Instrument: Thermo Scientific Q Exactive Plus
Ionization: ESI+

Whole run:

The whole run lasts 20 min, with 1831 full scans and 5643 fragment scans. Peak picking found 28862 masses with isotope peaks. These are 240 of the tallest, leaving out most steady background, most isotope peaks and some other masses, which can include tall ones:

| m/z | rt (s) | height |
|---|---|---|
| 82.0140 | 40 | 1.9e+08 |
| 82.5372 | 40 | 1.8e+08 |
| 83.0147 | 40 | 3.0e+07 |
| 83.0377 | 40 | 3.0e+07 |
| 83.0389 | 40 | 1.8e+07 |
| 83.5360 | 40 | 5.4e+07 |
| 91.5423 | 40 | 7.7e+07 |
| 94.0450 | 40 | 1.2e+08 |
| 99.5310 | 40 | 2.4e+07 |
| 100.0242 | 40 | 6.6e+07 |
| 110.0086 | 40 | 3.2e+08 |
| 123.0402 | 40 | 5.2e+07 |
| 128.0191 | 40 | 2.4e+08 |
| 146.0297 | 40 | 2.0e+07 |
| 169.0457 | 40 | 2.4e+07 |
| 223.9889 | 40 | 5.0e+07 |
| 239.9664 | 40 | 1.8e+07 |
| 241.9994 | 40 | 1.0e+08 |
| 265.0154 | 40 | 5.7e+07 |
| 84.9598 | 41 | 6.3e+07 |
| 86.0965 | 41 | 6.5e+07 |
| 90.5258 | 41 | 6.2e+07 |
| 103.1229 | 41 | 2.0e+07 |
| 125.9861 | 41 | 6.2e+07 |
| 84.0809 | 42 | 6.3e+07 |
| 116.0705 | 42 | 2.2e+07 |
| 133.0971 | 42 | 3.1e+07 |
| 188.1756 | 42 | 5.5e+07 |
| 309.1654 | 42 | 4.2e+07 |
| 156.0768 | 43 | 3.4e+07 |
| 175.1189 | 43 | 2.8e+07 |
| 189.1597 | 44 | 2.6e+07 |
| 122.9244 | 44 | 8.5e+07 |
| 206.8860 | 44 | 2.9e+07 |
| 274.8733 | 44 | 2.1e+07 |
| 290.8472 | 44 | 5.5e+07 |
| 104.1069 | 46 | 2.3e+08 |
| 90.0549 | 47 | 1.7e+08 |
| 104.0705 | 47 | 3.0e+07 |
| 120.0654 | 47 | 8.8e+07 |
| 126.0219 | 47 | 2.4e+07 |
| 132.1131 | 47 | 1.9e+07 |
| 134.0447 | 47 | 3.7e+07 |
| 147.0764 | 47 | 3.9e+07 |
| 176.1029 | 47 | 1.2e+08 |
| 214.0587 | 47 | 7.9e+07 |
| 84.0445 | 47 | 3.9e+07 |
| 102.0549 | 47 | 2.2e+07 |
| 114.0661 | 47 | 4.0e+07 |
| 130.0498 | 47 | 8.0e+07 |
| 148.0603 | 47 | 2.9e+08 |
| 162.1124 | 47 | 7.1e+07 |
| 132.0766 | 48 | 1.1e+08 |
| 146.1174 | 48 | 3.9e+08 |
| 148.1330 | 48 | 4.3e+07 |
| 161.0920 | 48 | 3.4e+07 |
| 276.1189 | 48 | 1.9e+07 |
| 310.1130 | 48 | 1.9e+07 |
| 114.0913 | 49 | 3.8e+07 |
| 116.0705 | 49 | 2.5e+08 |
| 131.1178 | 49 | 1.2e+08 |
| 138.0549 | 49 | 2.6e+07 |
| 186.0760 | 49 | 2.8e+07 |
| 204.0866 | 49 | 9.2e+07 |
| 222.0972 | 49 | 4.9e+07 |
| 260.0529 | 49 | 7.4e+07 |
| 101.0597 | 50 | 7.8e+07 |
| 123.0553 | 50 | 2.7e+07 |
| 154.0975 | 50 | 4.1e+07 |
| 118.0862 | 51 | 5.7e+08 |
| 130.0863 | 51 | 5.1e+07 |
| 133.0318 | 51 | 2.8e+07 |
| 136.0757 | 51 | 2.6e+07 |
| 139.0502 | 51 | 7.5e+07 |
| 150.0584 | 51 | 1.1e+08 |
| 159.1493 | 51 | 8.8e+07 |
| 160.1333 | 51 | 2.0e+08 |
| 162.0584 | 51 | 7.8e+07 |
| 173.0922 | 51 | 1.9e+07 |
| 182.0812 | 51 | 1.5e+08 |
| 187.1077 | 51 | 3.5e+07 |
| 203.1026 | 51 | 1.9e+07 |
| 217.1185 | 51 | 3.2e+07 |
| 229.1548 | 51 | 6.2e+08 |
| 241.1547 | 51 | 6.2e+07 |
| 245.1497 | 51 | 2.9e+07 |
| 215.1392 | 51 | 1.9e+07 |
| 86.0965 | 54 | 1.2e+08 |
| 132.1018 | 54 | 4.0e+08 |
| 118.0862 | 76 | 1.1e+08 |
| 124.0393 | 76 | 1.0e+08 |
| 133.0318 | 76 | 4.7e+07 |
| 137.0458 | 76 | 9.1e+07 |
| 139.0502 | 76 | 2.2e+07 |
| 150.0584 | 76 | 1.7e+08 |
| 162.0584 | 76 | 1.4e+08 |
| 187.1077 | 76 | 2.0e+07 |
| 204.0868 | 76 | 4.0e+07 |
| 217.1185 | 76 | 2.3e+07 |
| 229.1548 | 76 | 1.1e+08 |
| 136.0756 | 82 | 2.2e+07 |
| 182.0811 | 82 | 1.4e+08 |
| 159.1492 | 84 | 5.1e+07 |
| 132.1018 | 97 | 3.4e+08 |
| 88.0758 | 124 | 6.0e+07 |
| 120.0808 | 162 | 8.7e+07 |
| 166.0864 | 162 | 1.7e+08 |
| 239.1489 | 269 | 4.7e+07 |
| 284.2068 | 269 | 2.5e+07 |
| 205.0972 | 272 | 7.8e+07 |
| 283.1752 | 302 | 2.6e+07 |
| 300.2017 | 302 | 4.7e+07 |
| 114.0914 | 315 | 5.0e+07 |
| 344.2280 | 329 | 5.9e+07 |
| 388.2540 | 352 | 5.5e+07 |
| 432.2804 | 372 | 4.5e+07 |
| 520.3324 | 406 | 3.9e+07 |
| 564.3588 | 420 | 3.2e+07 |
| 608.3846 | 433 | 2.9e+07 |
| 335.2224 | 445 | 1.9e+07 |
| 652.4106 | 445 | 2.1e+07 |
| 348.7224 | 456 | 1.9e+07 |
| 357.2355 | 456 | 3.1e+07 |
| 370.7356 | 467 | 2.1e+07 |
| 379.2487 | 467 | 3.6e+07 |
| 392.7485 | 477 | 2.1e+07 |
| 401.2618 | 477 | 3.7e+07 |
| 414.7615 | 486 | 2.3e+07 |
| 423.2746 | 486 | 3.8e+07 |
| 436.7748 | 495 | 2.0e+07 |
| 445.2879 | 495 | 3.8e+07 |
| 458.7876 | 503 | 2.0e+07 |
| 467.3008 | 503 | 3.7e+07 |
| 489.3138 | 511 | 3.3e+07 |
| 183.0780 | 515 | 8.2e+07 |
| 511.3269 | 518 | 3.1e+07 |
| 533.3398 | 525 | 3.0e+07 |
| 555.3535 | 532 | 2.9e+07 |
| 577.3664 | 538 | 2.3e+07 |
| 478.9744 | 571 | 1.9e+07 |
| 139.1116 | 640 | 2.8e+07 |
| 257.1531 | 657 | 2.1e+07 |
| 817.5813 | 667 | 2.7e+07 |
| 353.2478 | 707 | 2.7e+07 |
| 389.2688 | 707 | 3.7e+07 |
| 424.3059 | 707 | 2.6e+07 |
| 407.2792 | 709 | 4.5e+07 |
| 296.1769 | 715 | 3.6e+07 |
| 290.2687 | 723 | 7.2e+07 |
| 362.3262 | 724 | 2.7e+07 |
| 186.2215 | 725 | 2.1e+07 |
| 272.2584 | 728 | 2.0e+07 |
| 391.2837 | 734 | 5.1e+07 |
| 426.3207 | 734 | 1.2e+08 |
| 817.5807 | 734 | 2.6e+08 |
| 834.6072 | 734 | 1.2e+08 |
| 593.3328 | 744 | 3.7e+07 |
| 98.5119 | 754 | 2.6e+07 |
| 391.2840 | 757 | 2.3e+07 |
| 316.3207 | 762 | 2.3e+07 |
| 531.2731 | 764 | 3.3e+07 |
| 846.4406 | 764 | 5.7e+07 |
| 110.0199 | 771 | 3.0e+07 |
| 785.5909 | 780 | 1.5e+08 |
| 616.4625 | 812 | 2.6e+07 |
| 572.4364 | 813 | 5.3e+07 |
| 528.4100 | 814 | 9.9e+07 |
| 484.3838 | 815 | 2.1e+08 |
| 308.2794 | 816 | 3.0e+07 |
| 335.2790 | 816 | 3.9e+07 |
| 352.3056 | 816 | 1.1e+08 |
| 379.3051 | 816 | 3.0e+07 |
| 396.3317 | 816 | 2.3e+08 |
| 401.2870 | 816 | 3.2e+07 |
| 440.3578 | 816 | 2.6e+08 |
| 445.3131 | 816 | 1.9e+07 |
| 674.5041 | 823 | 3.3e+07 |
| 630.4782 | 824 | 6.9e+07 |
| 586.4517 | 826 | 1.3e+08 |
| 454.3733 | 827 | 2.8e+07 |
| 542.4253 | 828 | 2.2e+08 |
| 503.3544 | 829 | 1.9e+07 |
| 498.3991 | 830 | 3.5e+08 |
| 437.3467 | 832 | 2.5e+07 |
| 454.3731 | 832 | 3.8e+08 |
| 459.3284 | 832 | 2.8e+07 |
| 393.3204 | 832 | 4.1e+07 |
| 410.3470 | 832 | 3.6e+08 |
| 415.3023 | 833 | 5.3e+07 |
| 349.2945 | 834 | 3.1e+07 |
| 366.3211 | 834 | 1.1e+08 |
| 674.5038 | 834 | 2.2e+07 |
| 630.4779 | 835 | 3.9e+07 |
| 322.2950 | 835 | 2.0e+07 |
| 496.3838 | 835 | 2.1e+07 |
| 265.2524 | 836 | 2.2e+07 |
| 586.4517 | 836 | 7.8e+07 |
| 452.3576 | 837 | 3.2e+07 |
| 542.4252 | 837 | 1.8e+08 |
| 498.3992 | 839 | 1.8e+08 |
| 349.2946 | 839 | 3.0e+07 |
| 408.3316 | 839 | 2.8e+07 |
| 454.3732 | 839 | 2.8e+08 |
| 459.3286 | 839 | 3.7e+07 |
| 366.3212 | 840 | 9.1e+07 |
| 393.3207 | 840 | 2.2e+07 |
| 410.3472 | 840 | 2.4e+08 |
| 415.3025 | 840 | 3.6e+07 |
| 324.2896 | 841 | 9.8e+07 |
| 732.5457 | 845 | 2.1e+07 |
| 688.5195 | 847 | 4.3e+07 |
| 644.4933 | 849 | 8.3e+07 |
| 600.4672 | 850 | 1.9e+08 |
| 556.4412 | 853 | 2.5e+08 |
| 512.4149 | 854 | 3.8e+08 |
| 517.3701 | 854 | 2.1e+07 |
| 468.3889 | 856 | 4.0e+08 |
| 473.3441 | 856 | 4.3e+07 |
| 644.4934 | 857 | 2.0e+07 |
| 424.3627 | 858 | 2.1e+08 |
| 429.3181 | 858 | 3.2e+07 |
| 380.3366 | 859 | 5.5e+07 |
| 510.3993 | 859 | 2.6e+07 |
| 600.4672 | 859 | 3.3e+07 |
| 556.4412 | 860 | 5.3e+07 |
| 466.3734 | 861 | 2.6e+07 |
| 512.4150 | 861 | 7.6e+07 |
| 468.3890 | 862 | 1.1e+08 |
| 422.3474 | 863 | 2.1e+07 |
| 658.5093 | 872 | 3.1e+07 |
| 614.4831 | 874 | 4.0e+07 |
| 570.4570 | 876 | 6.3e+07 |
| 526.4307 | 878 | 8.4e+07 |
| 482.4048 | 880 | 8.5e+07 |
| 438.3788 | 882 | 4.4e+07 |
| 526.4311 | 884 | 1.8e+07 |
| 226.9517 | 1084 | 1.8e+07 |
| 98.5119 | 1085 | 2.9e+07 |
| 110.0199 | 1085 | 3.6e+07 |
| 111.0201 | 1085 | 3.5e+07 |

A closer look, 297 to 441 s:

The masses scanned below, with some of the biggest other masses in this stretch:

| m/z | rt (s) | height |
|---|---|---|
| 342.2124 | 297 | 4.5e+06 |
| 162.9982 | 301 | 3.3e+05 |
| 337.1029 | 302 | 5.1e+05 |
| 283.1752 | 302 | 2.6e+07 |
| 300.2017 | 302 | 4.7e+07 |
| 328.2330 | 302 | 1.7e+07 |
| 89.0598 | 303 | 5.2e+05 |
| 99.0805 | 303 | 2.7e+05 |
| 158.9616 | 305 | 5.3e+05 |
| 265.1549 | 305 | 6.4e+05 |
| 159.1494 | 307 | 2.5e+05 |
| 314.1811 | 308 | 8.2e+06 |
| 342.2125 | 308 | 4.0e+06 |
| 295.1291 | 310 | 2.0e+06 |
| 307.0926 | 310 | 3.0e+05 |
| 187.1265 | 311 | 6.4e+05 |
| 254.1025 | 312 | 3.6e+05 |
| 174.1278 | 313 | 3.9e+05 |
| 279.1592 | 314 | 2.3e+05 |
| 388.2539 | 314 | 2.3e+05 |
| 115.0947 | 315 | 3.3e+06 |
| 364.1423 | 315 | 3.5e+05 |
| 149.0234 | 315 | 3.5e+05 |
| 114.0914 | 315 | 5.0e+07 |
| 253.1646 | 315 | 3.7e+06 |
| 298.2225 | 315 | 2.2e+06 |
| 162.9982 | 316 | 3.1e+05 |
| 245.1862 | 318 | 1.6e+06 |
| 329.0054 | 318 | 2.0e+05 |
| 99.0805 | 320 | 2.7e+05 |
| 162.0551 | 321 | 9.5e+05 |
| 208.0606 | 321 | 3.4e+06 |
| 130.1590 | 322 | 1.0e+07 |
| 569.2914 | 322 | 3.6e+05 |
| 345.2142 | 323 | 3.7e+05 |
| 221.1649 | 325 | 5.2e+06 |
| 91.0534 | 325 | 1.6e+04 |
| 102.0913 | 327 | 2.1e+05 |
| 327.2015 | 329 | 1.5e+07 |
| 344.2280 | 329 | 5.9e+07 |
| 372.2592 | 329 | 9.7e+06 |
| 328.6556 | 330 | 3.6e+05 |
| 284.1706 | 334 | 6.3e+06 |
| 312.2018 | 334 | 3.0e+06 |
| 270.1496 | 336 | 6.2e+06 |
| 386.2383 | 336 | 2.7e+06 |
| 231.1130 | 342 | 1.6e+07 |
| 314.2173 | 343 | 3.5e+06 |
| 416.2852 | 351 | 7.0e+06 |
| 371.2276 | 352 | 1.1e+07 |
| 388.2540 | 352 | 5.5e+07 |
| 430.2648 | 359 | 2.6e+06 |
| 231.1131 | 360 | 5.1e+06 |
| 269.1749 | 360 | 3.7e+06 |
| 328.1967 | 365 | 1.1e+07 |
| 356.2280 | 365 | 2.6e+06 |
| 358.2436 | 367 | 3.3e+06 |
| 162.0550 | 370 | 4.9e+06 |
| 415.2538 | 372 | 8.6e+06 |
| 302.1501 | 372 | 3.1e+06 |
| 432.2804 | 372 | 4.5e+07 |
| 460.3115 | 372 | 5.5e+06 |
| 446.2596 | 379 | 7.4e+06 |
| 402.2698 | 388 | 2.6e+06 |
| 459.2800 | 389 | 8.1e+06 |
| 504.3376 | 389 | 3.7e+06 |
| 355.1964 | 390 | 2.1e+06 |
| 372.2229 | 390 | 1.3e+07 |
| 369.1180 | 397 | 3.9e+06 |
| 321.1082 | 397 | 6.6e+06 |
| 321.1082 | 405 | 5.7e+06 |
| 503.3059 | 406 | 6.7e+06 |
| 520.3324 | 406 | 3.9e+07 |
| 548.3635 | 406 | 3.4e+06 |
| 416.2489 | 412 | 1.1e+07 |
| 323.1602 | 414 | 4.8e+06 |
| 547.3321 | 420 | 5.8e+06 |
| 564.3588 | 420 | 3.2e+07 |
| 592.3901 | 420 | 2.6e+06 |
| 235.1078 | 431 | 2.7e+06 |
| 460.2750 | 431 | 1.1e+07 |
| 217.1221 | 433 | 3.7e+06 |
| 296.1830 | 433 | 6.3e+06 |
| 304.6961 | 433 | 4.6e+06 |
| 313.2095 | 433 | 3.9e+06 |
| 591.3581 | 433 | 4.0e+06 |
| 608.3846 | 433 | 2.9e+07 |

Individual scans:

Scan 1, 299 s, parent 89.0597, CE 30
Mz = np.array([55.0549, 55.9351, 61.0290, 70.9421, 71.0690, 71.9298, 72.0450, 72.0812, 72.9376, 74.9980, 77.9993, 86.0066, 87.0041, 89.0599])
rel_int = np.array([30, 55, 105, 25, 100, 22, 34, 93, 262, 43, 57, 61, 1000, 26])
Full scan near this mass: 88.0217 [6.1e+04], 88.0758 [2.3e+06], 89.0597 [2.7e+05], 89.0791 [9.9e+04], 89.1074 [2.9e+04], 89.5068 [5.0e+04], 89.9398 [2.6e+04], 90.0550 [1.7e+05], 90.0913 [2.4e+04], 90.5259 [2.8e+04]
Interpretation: Composition C4H9O2+; not identified further. A better scan would help confirm this. Much of the strong signal is not assigned to this ion.

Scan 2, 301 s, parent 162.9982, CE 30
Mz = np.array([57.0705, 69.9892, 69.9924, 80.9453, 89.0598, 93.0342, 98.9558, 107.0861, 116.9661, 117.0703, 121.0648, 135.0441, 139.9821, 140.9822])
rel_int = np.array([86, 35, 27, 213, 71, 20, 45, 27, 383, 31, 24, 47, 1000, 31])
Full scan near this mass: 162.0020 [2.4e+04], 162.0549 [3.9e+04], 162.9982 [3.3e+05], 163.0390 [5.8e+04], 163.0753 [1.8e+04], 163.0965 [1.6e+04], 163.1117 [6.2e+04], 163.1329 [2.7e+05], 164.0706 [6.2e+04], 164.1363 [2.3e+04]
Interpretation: Likely inorganic or metal-containing ion. The spectrum may be mixed.

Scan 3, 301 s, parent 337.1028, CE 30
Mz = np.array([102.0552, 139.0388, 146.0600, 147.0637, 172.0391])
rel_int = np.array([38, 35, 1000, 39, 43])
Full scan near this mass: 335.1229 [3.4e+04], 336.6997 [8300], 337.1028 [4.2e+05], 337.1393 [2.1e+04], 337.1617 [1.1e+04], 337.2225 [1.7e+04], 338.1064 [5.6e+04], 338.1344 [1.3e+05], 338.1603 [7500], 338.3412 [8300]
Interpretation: Ranked ion formulas (unconfirmed): C15H17N2O7+ 0.87. Top candidate: [M+H]+ of C15H16N2O7. If C15H17N2O7+: peaks explained: 172.0391 C10H6NO2+, 146.0600 C9H8NO+.

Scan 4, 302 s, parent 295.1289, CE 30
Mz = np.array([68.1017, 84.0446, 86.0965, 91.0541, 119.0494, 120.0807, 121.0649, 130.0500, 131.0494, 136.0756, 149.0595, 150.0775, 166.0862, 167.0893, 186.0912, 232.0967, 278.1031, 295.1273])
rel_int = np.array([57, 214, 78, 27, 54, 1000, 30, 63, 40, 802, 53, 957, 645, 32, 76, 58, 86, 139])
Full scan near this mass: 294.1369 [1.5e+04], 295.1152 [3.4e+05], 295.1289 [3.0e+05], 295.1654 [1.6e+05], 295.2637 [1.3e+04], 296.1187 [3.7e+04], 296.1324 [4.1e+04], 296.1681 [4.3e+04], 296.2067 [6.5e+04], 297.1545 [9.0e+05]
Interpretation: Likely Glutamylphenylalanine, NC(CCC(=O)NC(Cc1ccccc1)C(=O)O)C(=O)O (C14H18N2O5, [M+H]+). The spectrum may be mixed.
Candidates for C14H18N2O5 [M+H]+, with the chance of each: 76% Glutamylphenylalanine, NC(CCC(=O)NC(Cc1ccccc1)C(=O)O)C(=O)O; 24% not listed
Annotated peaks: m/z 84.0446 C4H6NO+; m/z 86.0965 C5H12N+; m/z 119.0494 C8H7O+; m/z 120.0807 C8H10N+ phenylalanine immonium; m/z 130.0500 C5H8NO3+ from *C(=O)CCC(N)C(=O)O; m/z 136.0756 C8H10NO+; m/z 149.0595 C9H9O2+ from *C(Cc1ccccc1)C(=O)O; m/z 166.0862 C9H12NO2+ from *NC(Cc1ccccc1)C(=O)O; m/z 186.0912 C12H12NO+; m/z 232.0967 C13H14NO3+ (loss of CH5NO2); m/z 278.1031 C14H16NO5+ (loss of NH3); m/z 295.1273 precursor

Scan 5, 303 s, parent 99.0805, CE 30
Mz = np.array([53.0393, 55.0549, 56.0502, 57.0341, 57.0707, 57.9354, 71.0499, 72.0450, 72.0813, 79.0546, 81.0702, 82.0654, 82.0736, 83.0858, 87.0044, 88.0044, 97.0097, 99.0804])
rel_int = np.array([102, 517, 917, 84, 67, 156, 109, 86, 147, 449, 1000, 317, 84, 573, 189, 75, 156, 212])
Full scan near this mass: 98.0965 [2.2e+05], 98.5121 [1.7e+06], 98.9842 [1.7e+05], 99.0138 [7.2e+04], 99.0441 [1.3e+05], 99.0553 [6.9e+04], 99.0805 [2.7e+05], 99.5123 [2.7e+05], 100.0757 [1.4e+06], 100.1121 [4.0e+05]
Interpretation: Likely formula C6H10O ([M+H]+, ion C6H11O+). The spectrum may be mixed.

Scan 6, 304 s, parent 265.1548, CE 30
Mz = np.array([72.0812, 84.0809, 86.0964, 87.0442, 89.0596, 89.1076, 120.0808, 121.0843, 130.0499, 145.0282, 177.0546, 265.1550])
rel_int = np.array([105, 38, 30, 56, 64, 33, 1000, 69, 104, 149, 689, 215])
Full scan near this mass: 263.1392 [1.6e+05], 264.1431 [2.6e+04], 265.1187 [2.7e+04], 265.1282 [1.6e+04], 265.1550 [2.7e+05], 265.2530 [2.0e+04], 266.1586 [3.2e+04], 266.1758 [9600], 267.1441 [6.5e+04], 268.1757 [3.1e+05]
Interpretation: Likely Phenylalanylvaline, CC(C)C(NC(=O)C(N)Cc1ccccc1)C(=O)O or a close isomer (C14H20N2O3, [M+H]+). Likely class: Carboxylic acids and derivatives.
Candidates for C14H20N2O3 [M+H]+, with the chance of each: 50% Phenylalanylvaline, CC(C)C(NC(=O)C(N)Cc1ccccc1)C(=O)O; 50% not listed
Annotated peaks: m/z 72.0812 C4H10N+; m/z 87.0442 C4H7O2+; m/z 120.0808 C8H10N+; m/z 130.0499 C5H8NO3+; m/z 145.0282 C9H5O2+; m/z 177.0546 C10H9O3+ (loss of C4H12N2); m/z 265.1550 precursor

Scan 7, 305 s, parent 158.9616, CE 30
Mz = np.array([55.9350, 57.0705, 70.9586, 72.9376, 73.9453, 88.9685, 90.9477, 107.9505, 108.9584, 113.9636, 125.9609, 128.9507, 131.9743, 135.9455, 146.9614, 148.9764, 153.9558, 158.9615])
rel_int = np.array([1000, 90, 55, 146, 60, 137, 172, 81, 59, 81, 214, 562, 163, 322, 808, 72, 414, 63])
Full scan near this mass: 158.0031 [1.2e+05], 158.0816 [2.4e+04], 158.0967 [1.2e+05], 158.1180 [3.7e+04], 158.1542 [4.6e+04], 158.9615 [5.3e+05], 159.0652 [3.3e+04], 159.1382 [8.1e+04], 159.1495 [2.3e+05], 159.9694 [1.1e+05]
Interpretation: Likely salt cluster ion.

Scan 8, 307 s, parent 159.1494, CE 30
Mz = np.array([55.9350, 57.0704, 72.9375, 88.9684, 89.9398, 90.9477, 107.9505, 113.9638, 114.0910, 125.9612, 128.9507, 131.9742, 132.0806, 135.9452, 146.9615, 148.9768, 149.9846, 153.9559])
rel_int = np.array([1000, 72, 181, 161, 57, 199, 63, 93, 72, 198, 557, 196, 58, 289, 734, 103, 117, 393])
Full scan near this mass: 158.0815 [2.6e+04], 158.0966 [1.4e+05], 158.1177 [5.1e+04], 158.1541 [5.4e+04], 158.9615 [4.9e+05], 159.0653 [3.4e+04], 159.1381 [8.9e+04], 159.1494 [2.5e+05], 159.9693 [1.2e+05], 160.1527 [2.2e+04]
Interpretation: Likely inorganic or metal-containing ion. The spectrum may be mixed.

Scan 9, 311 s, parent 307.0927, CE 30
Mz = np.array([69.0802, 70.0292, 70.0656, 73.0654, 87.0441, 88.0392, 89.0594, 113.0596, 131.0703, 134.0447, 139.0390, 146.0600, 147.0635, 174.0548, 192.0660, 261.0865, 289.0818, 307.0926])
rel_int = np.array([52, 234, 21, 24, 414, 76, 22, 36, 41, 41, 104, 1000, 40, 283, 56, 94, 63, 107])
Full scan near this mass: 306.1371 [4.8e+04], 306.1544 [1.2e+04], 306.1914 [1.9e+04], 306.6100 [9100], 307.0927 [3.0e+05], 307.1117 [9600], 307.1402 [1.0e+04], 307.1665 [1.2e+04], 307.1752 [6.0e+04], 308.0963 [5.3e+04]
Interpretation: [M+H]+ of C14H14N2O6; best candidate, uncertain: 2-oxindole-3-acetyl-aspartic acid, O=C(O)CC(NC(=O)CC1C(=O)Nc2ccccc21)C(=O)O. Likely class: Carboxylic acids and derivatives.
Candidates for C14H14N2O6 [M+H]+, with the chance of each: 65% 2-oxindole-3-acetyl-aspartic acid, O=C(O)CC(NC(=O)CC1C(=O)Nc2ccccc21)C(=O)O; 35% not listed
Annotated peaks: m/z 70.0292 C3H4NO+; m/z 87.0441 C4H7O2+; m/z 88.0392 C3H6NO2+; m/z 131.0703 C6H11O3+; m/z 134.0447 C4H8NO4+; m/z 139.0390 C7H7O3+; m/z 146.0600 C9H8NO+; m/z 174.0548 C10H8NO2+; m/z 192.0660 C10H10NO3+; m/z 261.0865 C13H13N2O4+ (loss of CH2O2); m/z 289.0818 C14H13N2O5+ (loss of H2O); m/z 307.0926 precursor

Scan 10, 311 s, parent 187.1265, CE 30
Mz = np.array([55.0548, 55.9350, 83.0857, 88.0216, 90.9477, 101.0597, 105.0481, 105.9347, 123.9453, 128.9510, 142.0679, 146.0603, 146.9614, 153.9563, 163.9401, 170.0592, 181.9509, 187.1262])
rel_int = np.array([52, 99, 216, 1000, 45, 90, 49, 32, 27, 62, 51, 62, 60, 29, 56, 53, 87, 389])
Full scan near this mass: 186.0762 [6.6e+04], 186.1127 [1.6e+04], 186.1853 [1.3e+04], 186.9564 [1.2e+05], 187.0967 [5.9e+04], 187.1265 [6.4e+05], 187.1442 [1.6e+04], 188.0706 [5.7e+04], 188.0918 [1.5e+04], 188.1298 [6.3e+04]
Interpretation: Tentatively 3-cyclohexyl-1,1-dimethylthiourea, CN(C)C(=S)NC1CCCCC1 or a related isomer (C9H18N2S, [M+H]+).
Candidates for C9H18N2S [M+H]+, with the chance of each: 46% 3-cyclohexyl-1,1-dimethylthiourea, CN(C)C(=S)NC1CCCCC1; 54% not listed
Annotated peaks: m/z 55.0548 C4H7+; m/z 83.0857 C6H11+; m/z 88.0216 C3H6NS+ (loss of C6H13N); m/z 105.0481 C3H9N2S+ (loss of C6H10); m/z 142.0679 C7H12NS+ (loss of C2H7N); m/z 187.1262 precursor

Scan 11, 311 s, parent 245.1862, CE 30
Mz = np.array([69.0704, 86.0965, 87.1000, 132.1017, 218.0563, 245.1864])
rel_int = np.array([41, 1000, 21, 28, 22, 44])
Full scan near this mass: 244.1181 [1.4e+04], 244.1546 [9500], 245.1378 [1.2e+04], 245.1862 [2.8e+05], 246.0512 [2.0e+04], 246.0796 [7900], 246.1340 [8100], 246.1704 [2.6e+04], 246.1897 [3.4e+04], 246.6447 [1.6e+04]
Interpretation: Likely formula C12H24N2O3 ([M+H]+, ion C12H25N2O3+). Likely class: Carboxylic acids and derivatives.
Candidates for C12H24N2O3 [M+H]+, with the chance of each: 6% Isoleucylisoleucine, CCC(C)C(N)C(=O)NC(C(=O)O)C(C)CC; 5% Leucylleucine, CC(C)CC(N)C(=O)NC(CC(C)C)C(=O)O; 5% H-Leu-Ile-OH, CCC(C)C(NC(=O)C(N)CC(C)C)C(=O)O; 4% H-Ile-Leu-OH, CCC(C)C(N)C(=O)NC(CC(C)C)C(=O)O; 80% not listed
Annotated peaks: m/z 69.0704 C5H9+; m/z 86.0965 C5H12N+; m/z 245.1864 precursor

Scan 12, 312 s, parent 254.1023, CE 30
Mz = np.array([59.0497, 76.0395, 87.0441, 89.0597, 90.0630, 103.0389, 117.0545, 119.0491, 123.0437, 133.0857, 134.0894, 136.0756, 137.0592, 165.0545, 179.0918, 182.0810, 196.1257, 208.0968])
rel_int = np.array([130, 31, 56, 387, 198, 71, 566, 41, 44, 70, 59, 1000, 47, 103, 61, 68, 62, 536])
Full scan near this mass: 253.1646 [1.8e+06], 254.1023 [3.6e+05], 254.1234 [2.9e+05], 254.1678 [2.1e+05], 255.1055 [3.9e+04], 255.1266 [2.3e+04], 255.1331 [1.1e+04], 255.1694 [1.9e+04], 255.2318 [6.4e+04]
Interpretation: [M+H]+ of C12H15NO5; best candidate, uncertain: N-Lactoyl-tyrosine (N-Lac-Tyr), CC(O)C(=O)NC(Cc1ccc(O)cc1)C(=O)O. The spectrum may be mixed.
Candidates for C12H15NO5 [M+H]+, with the chance of each: 51% N-Lactoyl-tyrosine (N-Lac-Tyr), CC(O)C(=O)NC(Cc1ccc(O)cc1)C(=O)O; 49% not listed
Annotated peaks: m/z 59.0497 C3H7O+; m/z 87.0441 C4H7O2+; m/z 89.0597 C4H9O2+; m/z 103.0389 C4H7O3+; m/z 117.0545 C5H9O3+; m/z 119.0491 C8H7O+; m/z 123.0437 C7H7O2+; m/z 136.0756 C8H10NO+; m/z 137.0592 C8H9O2+; m/z 165.0545 C9H9O3+ (loss of C3H7NO2); m/z 182.0810 C9H12NO3+ (loss of C3H4O2); m/z 208.0968 C11H14NO3+ (loss of CH2O2)

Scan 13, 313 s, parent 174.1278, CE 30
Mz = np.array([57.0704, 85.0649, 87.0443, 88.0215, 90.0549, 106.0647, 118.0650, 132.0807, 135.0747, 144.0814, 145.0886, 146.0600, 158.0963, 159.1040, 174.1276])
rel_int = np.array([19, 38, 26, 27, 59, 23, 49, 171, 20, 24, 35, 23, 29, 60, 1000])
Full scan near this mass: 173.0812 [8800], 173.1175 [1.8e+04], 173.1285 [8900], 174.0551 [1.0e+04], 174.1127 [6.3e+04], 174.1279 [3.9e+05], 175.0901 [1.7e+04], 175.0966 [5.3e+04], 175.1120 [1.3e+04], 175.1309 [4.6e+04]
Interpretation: [M+H]+ of C12H15N; best candidate, uncertain: 2,2,4-Trimethyl-1,2-dihydroquinoline, CC1=CC(C)(C)Nc2ccccc21. Likely class: Quinolines and derivatives.
Candidates for C12H15N [M+H]+, with the chance of each: 63% 2,2,4-Trimethyl-1,2-dihydroquinoline, CC1=CC(C)(C)Nc2ccccc21; 37% not listed
Annotated peaks: m/z 57.0704 C4H9+; m/z 106.0647 C7H8N+ (loss of C5H8); m/z 118.0650 C8H8N+ (loss of C4H8); m/z 132.0807 C9H10N+ (loss of C3H6); m/z 144.0814 C10H10N+ (loss of C2H6); m/z 145.0886 C10H11N+•; m/z 158.0963 C11H12N+ (loss of CH4); m/z 159.1040 C11H13N+•; m/z 174.1276 precursor

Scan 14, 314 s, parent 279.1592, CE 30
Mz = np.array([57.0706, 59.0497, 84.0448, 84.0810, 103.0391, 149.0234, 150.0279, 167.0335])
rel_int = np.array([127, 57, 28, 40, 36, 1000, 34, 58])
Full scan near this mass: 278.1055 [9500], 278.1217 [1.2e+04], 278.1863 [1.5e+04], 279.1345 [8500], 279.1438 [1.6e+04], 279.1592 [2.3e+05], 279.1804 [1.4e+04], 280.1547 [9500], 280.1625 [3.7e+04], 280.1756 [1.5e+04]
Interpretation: Tentatively MEHP, CCCCC(CC)COC(=O)c1ccccc1C(=O)O or a related isomer (C16H22O4, [M+H]+).
Candidates for C16H22O4 [M+H]+, with the chance of each: 32% MEHP, CCCCC(CC)COC(=O)c1ccccc1C(=O)O; 4% Octyl hydrogen phthalate, CCCCCCCCOC(=O)c1ccccc1C(=O)O; 64% not listed
Annotated peaks: m/z 57.0706 C4H9+; m/z 59.0497 C3H7O+; m/z 149.0234 C8H5O3+; m/z 167.0335 C8H7O4+

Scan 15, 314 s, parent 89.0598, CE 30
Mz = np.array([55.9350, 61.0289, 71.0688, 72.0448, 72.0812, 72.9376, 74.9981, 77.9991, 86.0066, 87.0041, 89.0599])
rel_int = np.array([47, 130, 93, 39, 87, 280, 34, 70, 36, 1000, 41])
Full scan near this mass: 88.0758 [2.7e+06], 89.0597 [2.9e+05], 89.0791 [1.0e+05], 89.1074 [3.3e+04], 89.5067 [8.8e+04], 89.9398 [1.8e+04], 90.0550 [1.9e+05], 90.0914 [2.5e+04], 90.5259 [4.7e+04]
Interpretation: Composition C4H9O2+; not identified further. A better scan would help confirm this. Much of the strong signal is not assigned to this ion.

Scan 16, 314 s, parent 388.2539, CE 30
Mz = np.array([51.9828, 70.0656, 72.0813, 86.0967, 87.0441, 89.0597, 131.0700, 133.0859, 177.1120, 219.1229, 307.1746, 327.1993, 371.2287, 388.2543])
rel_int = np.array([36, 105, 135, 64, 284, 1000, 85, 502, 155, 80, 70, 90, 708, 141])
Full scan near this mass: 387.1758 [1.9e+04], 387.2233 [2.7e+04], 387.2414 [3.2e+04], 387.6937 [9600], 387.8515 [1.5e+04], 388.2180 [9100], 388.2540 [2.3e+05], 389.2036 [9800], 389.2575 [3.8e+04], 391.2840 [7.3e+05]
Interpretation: Likely Octaethylene glycol, OCCOCCOCCOCCOCCOCCOCCOCCO (C16H34O9, [M+NH4]+).
Candidates for C16H34O9 [M+NH4]+, with the chance of each: 89% Octaethylene glycol, OCCOCCOCCOCCOCCOCCOCCOCCO; 11% not listed
Annotated peaks: m/z 87.0441 C4H7O2+; m/z 89.0597 C4H9O2+ from *CCOCCO; m/z 131.0700 C6H11O3+; m/z 177.1120 C8H17O4+ from *CCOCCOCCOCCO; m/z 307.1746 C14H27O7+; m/z 371.2287 C16H35O9+ (loss of NH3); m/z 388.2543 precursor

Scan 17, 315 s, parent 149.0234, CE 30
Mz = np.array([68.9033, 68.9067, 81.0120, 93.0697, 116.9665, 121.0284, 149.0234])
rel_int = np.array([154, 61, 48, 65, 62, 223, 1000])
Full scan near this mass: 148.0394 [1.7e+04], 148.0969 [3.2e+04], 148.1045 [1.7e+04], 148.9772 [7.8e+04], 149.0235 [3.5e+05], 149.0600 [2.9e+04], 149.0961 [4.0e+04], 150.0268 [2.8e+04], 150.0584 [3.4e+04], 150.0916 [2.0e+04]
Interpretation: Best ion formula, uncertain: C8H5O3+. May be an in-source fragment.

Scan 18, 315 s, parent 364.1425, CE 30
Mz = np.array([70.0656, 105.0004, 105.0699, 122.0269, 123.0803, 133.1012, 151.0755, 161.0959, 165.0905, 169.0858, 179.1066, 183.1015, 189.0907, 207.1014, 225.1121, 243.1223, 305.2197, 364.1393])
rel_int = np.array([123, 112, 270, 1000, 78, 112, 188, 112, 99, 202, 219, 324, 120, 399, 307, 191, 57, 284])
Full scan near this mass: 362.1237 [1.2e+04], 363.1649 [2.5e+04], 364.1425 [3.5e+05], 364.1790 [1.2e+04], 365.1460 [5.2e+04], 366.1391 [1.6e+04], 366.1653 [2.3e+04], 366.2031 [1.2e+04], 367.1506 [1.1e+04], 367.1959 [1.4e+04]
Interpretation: Ranked ion formulas (unconfirmed): C15H26NO7S+ 0.90. If C15H26NO7S+: assigned ions: 243.1223 C12H19O5+, 225.1121 C12H17O4+, 207.1014 C12H15O3+, 189.0907 C12H13O2+, 183.1015 C10H15O3+, 179.1066 C11H15O2+, 169.0858 C9H13O3+, 165.0905 C10H13O2+, 161.0959 C11H13O+, 151.0755 C9H11O2+, 123.0803 C8H11O+, 122.0269 C3H8NO2S+, 105.0699 C8H9+, 105.0004 C3H5O2S+, 70.0656 C4H8N+.

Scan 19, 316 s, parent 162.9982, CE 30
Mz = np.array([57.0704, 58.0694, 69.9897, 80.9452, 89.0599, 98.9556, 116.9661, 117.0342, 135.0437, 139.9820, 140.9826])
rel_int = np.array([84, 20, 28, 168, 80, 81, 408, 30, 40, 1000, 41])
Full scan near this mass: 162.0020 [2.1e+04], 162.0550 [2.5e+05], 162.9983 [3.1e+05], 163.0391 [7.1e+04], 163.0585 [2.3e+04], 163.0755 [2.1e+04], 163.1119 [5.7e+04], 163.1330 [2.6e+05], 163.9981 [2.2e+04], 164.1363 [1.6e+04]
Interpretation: Likely inorganic or metal-containing ion. The spectrum may be mixed.

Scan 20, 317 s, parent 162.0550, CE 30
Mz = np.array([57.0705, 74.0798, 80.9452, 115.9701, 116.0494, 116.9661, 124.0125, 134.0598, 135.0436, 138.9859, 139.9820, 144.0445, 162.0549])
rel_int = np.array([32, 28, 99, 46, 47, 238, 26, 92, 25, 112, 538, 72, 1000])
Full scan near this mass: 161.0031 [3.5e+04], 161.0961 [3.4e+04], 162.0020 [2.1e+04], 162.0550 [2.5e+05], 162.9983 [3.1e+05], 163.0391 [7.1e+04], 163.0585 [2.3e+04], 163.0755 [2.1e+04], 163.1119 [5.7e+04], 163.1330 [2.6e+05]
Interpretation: Composition C9H8NO2+; not identified further. A better scan would help confirm this.

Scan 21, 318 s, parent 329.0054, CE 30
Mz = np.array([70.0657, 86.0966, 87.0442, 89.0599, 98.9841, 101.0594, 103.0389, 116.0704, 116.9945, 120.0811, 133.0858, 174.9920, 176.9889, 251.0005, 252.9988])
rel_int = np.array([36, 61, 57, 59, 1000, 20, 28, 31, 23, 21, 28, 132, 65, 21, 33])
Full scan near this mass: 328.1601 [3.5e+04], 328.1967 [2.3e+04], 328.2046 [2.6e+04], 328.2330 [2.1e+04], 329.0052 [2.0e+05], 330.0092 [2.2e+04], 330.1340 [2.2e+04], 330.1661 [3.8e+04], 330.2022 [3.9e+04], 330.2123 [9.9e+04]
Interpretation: Best ion formula, uncertain: C9H19Cl3O4P+. What was isolated is the M+2 isotope of that ion.

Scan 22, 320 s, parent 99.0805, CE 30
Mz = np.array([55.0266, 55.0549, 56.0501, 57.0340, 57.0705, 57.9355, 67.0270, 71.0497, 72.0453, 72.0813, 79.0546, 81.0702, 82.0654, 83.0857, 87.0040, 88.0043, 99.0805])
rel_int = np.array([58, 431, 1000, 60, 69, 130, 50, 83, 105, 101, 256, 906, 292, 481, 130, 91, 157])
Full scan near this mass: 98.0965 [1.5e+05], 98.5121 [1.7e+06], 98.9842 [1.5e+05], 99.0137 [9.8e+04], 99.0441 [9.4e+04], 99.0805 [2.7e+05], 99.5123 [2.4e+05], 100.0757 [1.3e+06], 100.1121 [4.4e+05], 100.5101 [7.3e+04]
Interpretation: Likely formula C6H10O ([M+H]+, ion C6H11O+). The spectrum may be mixed.

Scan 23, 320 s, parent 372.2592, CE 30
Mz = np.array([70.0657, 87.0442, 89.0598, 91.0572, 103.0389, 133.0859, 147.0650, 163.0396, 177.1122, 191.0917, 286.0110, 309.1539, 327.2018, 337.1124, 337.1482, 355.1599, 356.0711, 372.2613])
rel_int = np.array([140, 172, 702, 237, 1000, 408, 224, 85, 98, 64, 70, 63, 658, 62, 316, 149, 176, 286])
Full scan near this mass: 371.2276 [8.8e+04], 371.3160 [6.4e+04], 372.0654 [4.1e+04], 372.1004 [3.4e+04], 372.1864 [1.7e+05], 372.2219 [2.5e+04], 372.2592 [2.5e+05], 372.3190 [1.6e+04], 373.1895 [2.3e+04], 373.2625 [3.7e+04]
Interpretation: Best ion formula, uncertain: C16H38NO8+. The spectrum may be mixed.
Annotated peaks: m/z 87.0442 C4H7O2+; m/z 89.0598 C4H9O2+; m/z 103.0389 C4H7O3+; m/z 147.0650 C6H11O4+; m/z 177.1122 C8H17O4+; m/z 191.0917 C8H15O5+; m/z 327.2018 C14H31O8+ (loss of C2H7N); m/z 372.2613 precursor

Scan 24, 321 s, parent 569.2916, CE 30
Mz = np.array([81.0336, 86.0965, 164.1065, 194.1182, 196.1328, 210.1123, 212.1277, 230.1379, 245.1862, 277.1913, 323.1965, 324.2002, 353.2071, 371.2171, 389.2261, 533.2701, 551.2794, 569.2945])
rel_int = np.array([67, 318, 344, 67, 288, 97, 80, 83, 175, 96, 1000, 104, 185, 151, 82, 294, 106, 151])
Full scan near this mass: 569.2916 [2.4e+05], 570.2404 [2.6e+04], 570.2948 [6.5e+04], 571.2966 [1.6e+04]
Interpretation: Precursor loses 2 H2O to 533.2701, C12H20O10 to 245.1862. By mass alone: 86.0965 C5H12N+, 81.0336 C5H5O+. Commonly read as 86.0965 (leucine or isoleucine immonium), though other structures fit.

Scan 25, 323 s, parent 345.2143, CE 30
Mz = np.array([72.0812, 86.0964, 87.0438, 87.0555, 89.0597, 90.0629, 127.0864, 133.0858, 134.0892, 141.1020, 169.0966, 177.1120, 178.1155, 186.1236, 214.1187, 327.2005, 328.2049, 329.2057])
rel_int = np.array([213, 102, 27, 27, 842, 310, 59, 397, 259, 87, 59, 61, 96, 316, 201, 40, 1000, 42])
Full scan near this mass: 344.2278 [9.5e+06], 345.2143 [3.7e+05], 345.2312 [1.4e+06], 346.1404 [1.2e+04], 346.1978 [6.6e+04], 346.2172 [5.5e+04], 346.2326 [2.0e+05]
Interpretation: Composition C15H29N4O5+; not identified further. A better scan would help confirm this. The spectrum may be mixed.
Annotated peaks: m/z 72.0812 C4H10N+; m/z 86.0964 C5H12N+; m/z 89.0597 C4H9O2+; m/z 127.0864 C6H11N2O+; m/z 141.1020 C7H13N2O+; m/z 169.0966 C8H13N2O2+; m/z 177.1120 C8H17O4+; m/z 186.1236 C8H16N3O2+; m/z 214.1187 C9H16N3O3+

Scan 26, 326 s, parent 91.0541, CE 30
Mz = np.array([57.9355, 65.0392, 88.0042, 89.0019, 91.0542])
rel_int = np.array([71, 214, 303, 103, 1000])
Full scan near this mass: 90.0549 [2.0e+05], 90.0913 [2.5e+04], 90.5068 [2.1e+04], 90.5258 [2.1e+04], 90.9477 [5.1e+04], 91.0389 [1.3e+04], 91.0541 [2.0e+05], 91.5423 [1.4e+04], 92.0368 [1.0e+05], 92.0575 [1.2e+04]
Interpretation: Best ion formula, uncertain: C7H7+. A better scan would help confirm this.

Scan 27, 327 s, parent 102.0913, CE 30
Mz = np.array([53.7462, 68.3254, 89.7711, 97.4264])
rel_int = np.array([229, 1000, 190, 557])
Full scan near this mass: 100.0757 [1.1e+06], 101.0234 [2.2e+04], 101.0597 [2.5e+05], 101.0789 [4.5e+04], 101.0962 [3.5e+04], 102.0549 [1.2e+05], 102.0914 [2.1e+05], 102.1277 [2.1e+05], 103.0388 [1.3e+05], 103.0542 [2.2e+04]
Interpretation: Best ion formula, uncertain: C5H12NO+. This ion alone may not settle the call. Much of the strong signal is not assigned to this ion. The spectrum may be mixed.

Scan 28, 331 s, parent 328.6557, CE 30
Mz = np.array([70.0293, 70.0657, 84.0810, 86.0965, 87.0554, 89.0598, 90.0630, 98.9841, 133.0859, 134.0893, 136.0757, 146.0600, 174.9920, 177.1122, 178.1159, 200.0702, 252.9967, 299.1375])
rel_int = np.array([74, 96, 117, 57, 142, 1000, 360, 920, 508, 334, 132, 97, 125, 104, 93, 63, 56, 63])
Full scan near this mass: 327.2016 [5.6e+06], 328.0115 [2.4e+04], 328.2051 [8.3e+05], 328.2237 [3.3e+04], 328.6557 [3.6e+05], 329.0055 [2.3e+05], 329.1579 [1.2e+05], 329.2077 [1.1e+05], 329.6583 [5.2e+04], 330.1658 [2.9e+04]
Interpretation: By mass alone: 89.0598 C4H9O2+, 87.0554 C3H7N2O+, 86.0965 C5H12N+, 84.0810 C5H10N+, 70.0657 C4H8N+, 70.0293 C3H4NO+. Commonly read as 89.0598 (polyethylene glycol unit), though other structures fit. The spectrum may be mixed.

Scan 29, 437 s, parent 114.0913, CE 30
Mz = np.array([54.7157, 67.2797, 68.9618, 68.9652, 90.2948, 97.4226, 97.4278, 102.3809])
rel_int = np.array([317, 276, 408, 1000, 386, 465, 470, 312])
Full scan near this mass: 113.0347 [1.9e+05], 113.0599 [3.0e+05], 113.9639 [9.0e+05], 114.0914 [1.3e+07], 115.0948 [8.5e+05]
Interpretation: Best ion formula, uncertain: C6H12NO+. Much of the strong signal is not assigned to this ion.

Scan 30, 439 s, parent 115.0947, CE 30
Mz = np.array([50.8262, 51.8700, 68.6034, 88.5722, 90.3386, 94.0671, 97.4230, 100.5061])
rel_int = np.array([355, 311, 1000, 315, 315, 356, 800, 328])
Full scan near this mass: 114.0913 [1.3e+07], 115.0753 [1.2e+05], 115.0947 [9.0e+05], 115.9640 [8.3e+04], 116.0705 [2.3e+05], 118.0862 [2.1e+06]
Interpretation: Best ion formula, uncertain: C6H12NO+. What was isolated is the M+1 isotope of that ion.

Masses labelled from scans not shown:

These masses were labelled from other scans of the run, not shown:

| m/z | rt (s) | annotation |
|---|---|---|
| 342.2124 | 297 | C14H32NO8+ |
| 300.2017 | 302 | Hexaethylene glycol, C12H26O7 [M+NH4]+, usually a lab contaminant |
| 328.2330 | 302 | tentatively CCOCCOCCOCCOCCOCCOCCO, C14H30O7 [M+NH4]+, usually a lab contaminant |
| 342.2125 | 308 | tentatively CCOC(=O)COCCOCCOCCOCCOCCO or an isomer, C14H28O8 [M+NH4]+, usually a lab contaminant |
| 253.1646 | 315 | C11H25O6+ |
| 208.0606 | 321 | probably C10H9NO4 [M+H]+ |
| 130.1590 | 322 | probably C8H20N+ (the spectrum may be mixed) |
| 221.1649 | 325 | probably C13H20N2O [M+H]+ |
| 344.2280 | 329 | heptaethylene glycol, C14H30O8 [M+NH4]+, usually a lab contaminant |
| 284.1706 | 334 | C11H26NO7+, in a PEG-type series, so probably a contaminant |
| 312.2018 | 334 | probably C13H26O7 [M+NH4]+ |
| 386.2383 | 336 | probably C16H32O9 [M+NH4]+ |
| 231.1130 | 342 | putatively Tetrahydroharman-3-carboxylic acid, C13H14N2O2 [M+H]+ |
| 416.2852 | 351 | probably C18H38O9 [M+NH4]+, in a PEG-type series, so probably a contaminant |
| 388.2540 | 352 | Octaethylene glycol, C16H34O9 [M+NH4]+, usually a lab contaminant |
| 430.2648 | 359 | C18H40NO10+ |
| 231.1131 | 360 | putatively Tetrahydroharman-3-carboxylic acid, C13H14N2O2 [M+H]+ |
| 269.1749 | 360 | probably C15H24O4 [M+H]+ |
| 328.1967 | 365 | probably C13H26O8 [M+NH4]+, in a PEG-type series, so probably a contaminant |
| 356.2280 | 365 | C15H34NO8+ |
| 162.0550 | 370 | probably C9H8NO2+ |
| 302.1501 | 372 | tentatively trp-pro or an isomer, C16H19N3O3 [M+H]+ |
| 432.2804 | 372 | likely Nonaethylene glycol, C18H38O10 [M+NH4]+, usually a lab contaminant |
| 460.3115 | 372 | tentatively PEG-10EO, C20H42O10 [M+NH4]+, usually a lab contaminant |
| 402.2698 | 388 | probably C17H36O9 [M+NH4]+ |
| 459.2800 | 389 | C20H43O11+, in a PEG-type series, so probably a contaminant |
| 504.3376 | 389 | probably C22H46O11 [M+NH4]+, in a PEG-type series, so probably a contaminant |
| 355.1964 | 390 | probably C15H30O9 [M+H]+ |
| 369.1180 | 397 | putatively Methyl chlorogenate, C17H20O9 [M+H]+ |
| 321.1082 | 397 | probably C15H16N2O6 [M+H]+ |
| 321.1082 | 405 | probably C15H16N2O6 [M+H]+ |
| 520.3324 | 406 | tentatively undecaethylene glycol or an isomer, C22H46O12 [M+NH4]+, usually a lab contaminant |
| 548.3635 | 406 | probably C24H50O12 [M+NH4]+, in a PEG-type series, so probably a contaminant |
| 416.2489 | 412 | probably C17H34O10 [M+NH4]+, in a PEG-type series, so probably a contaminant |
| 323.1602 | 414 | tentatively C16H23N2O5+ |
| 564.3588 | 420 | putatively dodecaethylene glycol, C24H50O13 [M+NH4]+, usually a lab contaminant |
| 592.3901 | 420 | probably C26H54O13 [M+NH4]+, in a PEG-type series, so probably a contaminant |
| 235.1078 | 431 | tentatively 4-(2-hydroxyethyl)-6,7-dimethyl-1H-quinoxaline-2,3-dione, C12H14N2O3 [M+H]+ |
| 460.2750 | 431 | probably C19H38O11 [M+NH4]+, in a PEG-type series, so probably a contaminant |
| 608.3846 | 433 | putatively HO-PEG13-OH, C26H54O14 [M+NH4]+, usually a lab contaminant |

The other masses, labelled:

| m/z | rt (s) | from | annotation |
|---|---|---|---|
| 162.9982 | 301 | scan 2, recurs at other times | probably an inorganic or metal-containing ion (perhaps background, or a peak's tail) |
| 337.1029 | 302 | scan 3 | no label |
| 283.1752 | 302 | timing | probably [M+H]+ of the molecule that gives 300.2017 (Hexaethylene glycol), usually a lab contaminant |
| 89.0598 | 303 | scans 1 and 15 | probably C4H9O2+ (the spectrum may be mixed) |
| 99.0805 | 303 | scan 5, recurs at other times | probably C6H10O [M+H]+ (the spectrum may be mixed) (perhaps background, or a peak's tail) |
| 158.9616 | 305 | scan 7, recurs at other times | probably a salt cluster ion (perhaps background, or a peak's tail) |
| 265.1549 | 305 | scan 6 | likely Phenylalanylvaline or an isomer, C14H20N2O3 [M+H]+ |
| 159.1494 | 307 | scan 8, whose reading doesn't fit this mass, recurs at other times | no label (perhaps background, or a peak's tail) |
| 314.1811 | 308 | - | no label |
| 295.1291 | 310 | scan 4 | likely Glutamylphenylalanine, C14H18N2O5 [M+H]+ (the spectrum may be mixed) |
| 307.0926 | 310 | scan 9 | tentatively 2-oxindole-3-acetyl-aspartic acid, C14H14N2O6 [M+H]+ |
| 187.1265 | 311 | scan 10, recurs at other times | tentatively 3-cyclohexyl-1,1-dimethylthiourea or an isomer, C9H18N2S [M+H]+ (perhaps background, or a peak's tail) |
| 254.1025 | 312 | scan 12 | tentatively N-Lactoyl-tyrosine (N-Lac-Tyr), C12H15NO5 [M+H]+ (the spectrum may be mixed) |
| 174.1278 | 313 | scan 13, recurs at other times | tentatively 2,2,4-Trimethyl-1,2-dihydroquinoline, C12H15N [M+H]+, usually a lab contaminant (perhaps background, or a peak's tail) |
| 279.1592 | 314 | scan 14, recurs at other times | tentatively MEHP or an isomer, C16H22O4 [M+H]+, usually a lab contaminant (perhaps background, or a peak's tail) |
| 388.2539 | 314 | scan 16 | likely Octaethylene glycol, C16H34O9 [M+NH4]+, usually a lab contaminant |
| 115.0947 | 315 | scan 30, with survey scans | probably an isotope peak of 114.0914 |
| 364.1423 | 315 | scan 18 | no label |
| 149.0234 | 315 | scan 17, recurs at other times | tentatively C8H5O3+ (perhaps background, or a peak's tail) |
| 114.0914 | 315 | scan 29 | tentatively C6H12NO+ (the spectrum may be mixed) |
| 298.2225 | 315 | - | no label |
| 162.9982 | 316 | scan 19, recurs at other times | probably an inorganic or metal-containing ion (perhaps background, or a peak's tail) |
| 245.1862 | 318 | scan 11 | probably C12H24N2O3 [M+H]+ |
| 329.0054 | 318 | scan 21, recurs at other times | perhaps an isotope peak of C9H19Cl3O4P+ (perhaps background, or a peak's tail) |
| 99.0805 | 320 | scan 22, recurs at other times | probably C6H10O [M+H]+ (the spectrum may be mixed) (perhaps background, or a peak's tail) |
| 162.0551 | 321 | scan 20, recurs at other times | probably C9H8NO2+ (perhaps background, or a peak's tail) |
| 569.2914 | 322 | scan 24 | no label |
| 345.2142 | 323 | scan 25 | probably C15H29N4O5+ (the spectrum may be mixed) |
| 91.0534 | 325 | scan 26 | tentatively C7H7+ |
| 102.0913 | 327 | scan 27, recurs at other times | tentatively C5H12NO+ (the spectrum may be mixed) (perhaps background, or a peak's tail) |
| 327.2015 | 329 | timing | probably [M+H]+ of the molecule that gives 344.2280 (heptaethylene glycol), usually a lab contaminant |
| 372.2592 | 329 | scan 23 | tentatively C16H38NO8+ (the spectrum may be mixed), in a PEG-type series, so probably a contaminant |
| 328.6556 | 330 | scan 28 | no label |
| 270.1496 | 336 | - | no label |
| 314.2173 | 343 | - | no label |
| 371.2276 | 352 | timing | probably [M+H]+ of the molecule that gives 388.2540 (Octaethylene glycol), usually a lab contaminant |
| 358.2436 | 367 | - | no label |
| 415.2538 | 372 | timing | probably [M+H]+ of the molecule that gives 432.2804 (likely Nonaethylene glycol), usually a lab contaminant |
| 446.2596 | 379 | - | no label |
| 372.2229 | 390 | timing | probably [M+NH4]+ of the molecule that gives 355.1964 (C15H30O9) |
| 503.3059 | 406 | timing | probably [M+H]+ of the molecule that gives 520.3324 (tentatively undecaethylene glycol or an isomer), usually a lab contaminant |
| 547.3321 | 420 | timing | probably [M+H]+ of the molecule that gives 564.3588 (putatively dodecaethylene glycol), usually a lab contaminant |
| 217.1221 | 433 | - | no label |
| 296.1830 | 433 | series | likely a PEG-type polymer or detergent, one of a series with steps of C2H4O |
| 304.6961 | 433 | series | likely a PEG-type polymer or detergent, one of a series with steps of C2H4O |
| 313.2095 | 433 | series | likely a PEG-type polymer or detergent, one of a series with steps of C2H4O |
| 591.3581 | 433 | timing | probably [M+H]+ of the molecule that gives 608.3846 (putatively HO-PEG13-OH), usually a lab contaminant |

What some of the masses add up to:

- At 302 s, 2 masses probably come from one molecule, Hexaethylene glycol (C12H26O7), usually a lab contaminant: 300.2017 [M+NH4]+ and 283.1752 [M+H]+.
- At 329 s, 2 masses probably come from one molecule, heptaethylene glycol (C14H30O8), usually a lab contaminant: 344.2280 [M+NH4]+ and 327.2015 [M+H]+.
- At 352 s, 2 masses probably come from one molecule, Octaethylene glycol (C16H34O9), usually a lab contaminant: 388.2540 [M+NH4]+ and 371.2276 [M+H]+.
- At 372 s, 2 masses probably come from one molecule, likely Nonaethylene glycol (C18H38O10), usually a lab contaminant: 432.2804 [M+NH4]+ and 415.2538 [M+H]+.
- At 390 s, 2 masses probably come from one molecule, C15H30O9: 355.1964 [M+H]+ and 372.2229 [M+NH4]+.
- At 406 s, 2 masses probably come from one molecule, tentatively undecaethylene glycol or an isomer (C22H46O12), usually a lab contaminant: 520.3324 [M+NH4]+ and 503.3059 [M+H]+.
- At 420 s, 2 masses probably come from one molecule, putatively dodecaethylene glycol (C24H50O13), usually a lab contaminant: 564.3588 [M+NH4]+ and 547.3321 [M+H]+.
- At 433 s, 2 masses probably come from one molecule, putatively HO-PEG13-OH (C26H54O14), usually a lab contaminant: 608.3846 [M+NH4]+ and 591.3581 [M+H]+.